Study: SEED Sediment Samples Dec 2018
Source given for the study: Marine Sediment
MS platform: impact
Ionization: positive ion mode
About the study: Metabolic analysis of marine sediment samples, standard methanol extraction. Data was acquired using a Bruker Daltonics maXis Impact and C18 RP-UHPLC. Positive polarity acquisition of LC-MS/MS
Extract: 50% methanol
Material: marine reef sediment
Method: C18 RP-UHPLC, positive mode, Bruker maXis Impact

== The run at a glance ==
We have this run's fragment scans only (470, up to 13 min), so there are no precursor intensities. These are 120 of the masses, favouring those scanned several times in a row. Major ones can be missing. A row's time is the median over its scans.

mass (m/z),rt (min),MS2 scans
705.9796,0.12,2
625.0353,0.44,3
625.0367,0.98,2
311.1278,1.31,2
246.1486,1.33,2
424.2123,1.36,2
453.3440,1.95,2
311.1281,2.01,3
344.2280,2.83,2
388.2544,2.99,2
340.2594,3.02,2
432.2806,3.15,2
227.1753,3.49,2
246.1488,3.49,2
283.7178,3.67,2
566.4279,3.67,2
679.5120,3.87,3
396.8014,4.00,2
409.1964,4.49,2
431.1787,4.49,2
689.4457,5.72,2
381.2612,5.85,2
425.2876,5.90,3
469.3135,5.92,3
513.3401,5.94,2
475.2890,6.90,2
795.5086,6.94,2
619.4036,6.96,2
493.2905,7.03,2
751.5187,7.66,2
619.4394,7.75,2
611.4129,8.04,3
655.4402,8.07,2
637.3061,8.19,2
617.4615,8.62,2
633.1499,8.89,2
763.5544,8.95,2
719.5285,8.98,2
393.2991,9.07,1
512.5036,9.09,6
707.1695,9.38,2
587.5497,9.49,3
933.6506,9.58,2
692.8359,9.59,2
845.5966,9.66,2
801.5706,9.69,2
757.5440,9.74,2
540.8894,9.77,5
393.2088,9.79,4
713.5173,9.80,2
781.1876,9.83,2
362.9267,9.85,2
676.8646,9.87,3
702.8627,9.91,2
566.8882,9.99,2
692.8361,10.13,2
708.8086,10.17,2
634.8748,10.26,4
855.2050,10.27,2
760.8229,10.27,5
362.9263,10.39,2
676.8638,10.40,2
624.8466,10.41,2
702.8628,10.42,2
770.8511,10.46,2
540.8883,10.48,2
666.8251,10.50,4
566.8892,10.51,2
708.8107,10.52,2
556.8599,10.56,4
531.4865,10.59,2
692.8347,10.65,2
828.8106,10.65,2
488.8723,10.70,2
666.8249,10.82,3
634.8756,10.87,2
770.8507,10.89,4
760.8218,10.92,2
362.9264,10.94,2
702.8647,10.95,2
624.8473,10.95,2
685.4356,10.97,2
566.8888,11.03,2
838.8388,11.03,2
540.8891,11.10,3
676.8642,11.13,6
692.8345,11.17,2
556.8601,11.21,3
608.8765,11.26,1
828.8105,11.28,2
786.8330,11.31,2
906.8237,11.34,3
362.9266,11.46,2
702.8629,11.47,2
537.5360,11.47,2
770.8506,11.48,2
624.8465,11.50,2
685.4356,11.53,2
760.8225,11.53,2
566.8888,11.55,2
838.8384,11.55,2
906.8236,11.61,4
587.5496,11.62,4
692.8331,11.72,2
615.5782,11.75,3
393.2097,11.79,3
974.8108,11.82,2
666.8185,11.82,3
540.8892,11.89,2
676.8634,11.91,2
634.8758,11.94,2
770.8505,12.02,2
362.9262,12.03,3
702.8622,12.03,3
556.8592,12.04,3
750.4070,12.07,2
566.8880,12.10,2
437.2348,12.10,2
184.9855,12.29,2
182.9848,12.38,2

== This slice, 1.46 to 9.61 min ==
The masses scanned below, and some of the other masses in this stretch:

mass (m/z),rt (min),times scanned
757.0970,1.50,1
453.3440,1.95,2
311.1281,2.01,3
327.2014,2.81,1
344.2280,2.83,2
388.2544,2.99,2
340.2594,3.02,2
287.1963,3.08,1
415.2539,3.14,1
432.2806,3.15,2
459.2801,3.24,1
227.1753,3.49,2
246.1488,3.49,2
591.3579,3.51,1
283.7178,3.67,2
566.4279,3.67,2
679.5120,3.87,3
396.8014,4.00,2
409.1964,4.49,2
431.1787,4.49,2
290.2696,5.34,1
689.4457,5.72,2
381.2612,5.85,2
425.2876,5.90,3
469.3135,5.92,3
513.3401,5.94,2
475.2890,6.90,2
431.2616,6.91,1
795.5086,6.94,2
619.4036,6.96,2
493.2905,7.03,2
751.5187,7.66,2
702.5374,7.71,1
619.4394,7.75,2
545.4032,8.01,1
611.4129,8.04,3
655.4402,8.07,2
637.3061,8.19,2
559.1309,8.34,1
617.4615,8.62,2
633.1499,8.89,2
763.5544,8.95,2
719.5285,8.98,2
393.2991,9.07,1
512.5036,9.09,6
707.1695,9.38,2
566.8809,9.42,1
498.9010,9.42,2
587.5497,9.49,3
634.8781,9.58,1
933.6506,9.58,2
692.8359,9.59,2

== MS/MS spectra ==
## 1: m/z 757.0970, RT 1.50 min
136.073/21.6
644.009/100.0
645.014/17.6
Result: Formula only (level 4): C26H19F3N8O16, [M+H]+.

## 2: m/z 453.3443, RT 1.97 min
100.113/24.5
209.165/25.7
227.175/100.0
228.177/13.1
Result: The ion is C24H45N4O4+. Estimated probability 0.91.

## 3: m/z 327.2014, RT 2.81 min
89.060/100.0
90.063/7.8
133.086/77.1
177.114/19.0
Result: C14H30O8, seen as [M+H]+; assigned to heptaethylene glycol, OCCOCCOCCOCCOCCOCCOCCO. Estimated probability 0.99. Likely class: Organooxygen compounds.
Possible structures for C14H30O8 [M+H]+ (probability): 0.99 heptaethylene glycol, OCCOCCOCCOCCOCCOCCOCCO; 0.01 not listed

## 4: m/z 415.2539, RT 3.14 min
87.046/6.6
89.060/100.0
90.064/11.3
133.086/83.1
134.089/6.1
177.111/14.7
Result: C18H38O10, seen as [M+H]+; assigned to Nonaethylene glycol, OCCOCCOCCOCCOCCOCCOCCOCCOCCO. Estimated probability 0.92. Likely class: Organooxygen compounds.
Possible structures for C18H38O10 [M+H]+ (probability): 0.92 Nonaethylene glycol, OCCOCCOCCOCCOCCOCCOCCOCCOCCO; 0.08 not listed

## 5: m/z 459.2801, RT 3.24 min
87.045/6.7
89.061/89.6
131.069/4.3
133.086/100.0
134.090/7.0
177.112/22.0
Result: Assigned product ions: 177.112 C8H17O4+, 133.086 C6H13O3+, 89.061 C4H9O2+. C20H42O11, seen as [M+H]+; assigned to decaethylene glycol, OCCOCCOCCOCCOCCOCCOCCOCCOCCOCCO. Estimated probability 0.91. Likely class: Organooxygen compounds.
Possible structures for C20H42O11 [M+H]+ (probability): 0.91 decaethylene glycol, OCCOCCOCCOCCOCCOCCOCCOCCOCCOCCO; 0.09 not listed

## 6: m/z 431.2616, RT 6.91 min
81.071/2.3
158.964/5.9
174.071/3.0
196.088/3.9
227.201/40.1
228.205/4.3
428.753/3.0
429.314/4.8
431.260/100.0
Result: Tentative formulas, best first: C26H39O3S+, score 0.08.

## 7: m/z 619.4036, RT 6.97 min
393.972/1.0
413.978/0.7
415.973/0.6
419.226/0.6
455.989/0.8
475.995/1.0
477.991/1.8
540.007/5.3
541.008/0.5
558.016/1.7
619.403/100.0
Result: Best ion formula, uncertain: C30H60NaO11+.

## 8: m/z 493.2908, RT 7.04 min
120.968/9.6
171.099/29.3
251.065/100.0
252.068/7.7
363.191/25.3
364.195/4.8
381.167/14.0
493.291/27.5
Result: Ion C22H47NaO8P+, likely [M+Na]+ of C22H47O8P; structure open. Estimated probability 0.82.

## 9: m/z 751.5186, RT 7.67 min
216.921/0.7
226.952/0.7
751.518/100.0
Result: The ion is C37H76NaO13+. Another ion of the same compound would help confirm this.

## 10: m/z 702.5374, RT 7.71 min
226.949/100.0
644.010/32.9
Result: The ion is C35H76NO12+. This scan alone may not settle the call.

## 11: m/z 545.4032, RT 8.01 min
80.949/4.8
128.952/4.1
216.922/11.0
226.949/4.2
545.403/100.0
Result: Best ion formula, uncertain: C30H57O8+. Another ion of the same compound would help confirm this.

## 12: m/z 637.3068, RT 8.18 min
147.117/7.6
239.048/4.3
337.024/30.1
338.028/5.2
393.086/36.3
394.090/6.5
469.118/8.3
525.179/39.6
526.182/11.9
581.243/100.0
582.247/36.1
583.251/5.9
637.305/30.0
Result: Losses from the precursor: C4H8 to 581.243. Assigned ions: 581.243 C29H43O8P2+, 525.179 C25H35O8P2+, 393.086 C15H23O8P2+. Best ion formula, uncertain: C33H51O8P2+. Estimated probability 0.58.
Possible structures for C33H50O8P2 [M+H]+ (probability): 0.47 CC(C)(C)c1ccc(OP2(=O)OCC3(CO2)COP(=O)(Oc2ccc(C(C)(C)C)cc2C(C)(C)C)OC3)c(C(C)(C)C)c1; 0.53 not listed

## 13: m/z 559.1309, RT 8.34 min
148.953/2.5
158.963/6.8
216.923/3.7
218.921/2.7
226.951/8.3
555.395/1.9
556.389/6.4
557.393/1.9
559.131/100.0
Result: Likely siloxane background ion. This scan alone may not settle the call. Estimated probability 0.92.

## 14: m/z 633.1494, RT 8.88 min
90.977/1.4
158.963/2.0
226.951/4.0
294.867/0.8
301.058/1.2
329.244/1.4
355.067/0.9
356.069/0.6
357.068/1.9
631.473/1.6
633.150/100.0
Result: Best ion formula, uncertain: C33H31Cl2N4O3S+. This scan alone may not settle the call. Estimated probability 0.69.
Possible structures for C33H30Cl2N4O3S [M+H]+ (probability): 0.08 Cc1cc(C)c(C2C(C#N)=C(N)N(c3ccc(Cl)c([N+](=O)[O-])c3)C3=C2C(=O)CC(C)(C)C3)cc1CSc1ccc(Cl)cc1; 0.04 Cc1cc(CSc2ccc(Cl)cc2)c(C)c(C2C(C#N)=C(N)N(c3cc([N+](=O)[O-])ccc3Cl)C3=C2C(=O)CC(C)(C)C3)c1; 0.04 Cc1cc(C)c(C2C(C#N)=C(N)N(c3cc([N+](=O)[O-])ccc3Cl)C3=C2C(=O)CC(C)(C)C3)cc1CSc1ccc(Cl)cc1; 0.03 Cc1cc(C)c(C2C(C#N)=C(N)N(c3ccc(Cl)cc3[N+](=O)[O-])C3=C2C(=O)CC(C)(C)C3)cc1CSc1ccc(Cl)cc1; 0.03 Cc1cc(CSc2ccc(Cl)cc2)c(C)c(C2C(C#N)=C(N)N(c3ccc(Cl)c([N+](=O)[O-])c3)C3=C2C(=O)CC(C)(C)C3)c1; 0.78 not listed

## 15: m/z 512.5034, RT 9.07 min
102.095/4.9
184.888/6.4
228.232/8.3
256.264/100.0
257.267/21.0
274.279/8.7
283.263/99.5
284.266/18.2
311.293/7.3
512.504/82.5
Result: The ion is C32H66NO3+. This scan alone may not settle the call. Estimated probability 0.96.

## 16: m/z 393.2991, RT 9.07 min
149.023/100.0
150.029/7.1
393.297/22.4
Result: Ion C22H42NaO4+, likely [M+Na]+ of C22H42O4; structure open.

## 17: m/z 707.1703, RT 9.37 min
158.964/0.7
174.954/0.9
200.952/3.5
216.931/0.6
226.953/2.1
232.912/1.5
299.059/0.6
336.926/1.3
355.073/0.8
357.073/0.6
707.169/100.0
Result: Likely siloxane background ion. This scan alone may not settle the call. Estimated probability 0.86.

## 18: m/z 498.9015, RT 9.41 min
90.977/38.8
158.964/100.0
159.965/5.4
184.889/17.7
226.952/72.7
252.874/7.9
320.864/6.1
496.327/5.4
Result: Likely salt cluster ion. Estimated probability 0.96.

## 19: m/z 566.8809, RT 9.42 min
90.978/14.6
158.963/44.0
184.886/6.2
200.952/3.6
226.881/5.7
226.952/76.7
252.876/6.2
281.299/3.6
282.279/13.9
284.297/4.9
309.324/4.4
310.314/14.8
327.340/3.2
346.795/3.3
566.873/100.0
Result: Likely inorganic or metal-containing ion. Estimated probability 0.80.

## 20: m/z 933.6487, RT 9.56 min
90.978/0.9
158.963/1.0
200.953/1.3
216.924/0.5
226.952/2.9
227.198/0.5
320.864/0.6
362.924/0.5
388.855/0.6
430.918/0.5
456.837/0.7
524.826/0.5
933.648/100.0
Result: Best ion formula, uncertain: C48H94NaO15+. Another ion of the same compound would help confirm this.

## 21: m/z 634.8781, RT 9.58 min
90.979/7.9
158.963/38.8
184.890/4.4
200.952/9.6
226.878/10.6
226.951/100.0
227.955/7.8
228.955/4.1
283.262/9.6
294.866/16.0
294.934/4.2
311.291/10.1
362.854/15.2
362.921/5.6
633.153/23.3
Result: Likely salt cluster ion. Estimated probability 0.80.

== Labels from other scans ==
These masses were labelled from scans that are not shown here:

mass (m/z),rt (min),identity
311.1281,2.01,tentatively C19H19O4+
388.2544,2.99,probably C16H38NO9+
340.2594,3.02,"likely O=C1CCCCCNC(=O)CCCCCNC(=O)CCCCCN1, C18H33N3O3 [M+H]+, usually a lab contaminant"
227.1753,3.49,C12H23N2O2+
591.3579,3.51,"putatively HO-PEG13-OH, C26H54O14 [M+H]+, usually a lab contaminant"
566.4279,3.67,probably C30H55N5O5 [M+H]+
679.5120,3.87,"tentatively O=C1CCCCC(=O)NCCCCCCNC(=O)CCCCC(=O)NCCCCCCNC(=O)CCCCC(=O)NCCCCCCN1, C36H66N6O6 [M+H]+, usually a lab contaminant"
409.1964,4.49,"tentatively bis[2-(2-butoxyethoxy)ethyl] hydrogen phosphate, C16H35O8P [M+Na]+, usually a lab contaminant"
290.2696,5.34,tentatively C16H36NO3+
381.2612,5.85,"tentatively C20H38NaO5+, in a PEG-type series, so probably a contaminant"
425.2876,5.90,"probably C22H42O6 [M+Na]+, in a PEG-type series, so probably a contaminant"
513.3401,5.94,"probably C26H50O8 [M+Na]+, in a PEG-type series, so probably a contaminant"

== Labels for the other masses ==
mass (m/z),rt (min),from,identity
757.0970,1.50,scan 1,probably C26H19F3N8O16 [M+H]+
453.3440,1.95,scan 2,C24H45N4O4+
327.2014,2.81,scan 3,"heptaethylene glycol, C14H30O8 [M+H]+, usually a lab contaminant"
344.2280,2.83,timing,"probably [M+NH4]+ of the molecule that gives 327.2014 (heptaethylene glycol), usually a lab contaminant"
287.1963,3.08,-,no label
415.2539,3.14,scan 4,"Nonaethylene glycol, C18H38O10 [M+H]+, usually a lab contaminant"
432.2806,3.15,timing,"probably [M+NH4]+ of the molecule that gives 415.2539 (Nonaethylene glycol), usually a lab contaminant"
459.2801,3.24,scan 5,"decaethylene glycol, C20H42O11 [M+H]+, usually a lab contaminant"
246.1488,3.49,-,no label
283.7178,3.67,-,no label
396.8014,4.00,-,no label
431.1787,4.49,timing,"probably [M+2Na-H]+ of the molecule that gives 409.1964 (C16H35O8P), usually a lab contaminant"
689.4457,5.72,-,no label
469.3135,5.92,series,"likely an ethoxylated polymer, in a series 44.026 Da apart in neutral mass"
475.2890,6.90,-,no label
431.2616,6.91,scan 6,no label
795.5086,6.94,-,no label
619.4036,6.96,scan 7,tentatively C30H60NaO11+
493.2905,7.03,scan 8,probably C22H47O8P [M+Na]+
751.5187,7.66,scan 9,probably C37H76NaO13+
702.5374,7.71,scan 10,probably C35H76NO12+
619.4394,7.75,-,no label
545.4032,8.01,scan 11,tentatively C30H57O8+
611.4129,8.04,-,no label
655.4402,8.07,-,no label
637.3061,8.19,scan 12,tentatively C33H51O8P2+
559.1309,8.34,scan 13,probably a siloxane background ion
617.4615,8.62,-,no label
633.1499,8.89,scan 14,tentatively C33H31Cl2N4O3S+
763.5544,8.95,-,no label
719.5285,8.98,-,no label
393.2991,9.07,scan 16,probably C22H42O4 [M+Na]+
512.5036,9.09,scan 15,probably C32H66NO3+
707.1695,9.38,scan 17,probably a siloxane background ion
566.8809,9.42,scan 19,probably an inorganic or metal-containing ion
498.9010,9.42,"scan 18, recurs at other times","probably a salt cluster ion (perhaps background, or a peak's tail)"
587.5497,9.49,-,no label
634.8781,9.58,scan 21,probably a salt cluster ion
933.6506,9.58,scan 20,"tentatively C48H94NaO15+, in a PEG-type series, so probably a contaminant"
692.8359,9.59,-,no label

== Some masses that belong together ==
- At 2.81 min, 2 masses probably come from one molecule, heptaethylene glycol (C14H30O8), usually a lab contaminant: 327.2014 [M+H]+ and 344.2280 [M+NH4]+.
- At 3.14 min, 2 masses probably come from one molecule, Nonaethylene glycol (C18H38O10), usually a lab contaminant: 415.2539 [M+H]+ and 432.2806 [M+NH4]+.
- At 4.49 min, 2 masses probably come from one molecule, tentatively bis[2-(2-butoxyethoxy)ethyl] hydrogen phosphate (C16H35O8P), usually a lab contaminant: 409.1964 [M+Na]+ and 431.1787 [M+2Na-H]+.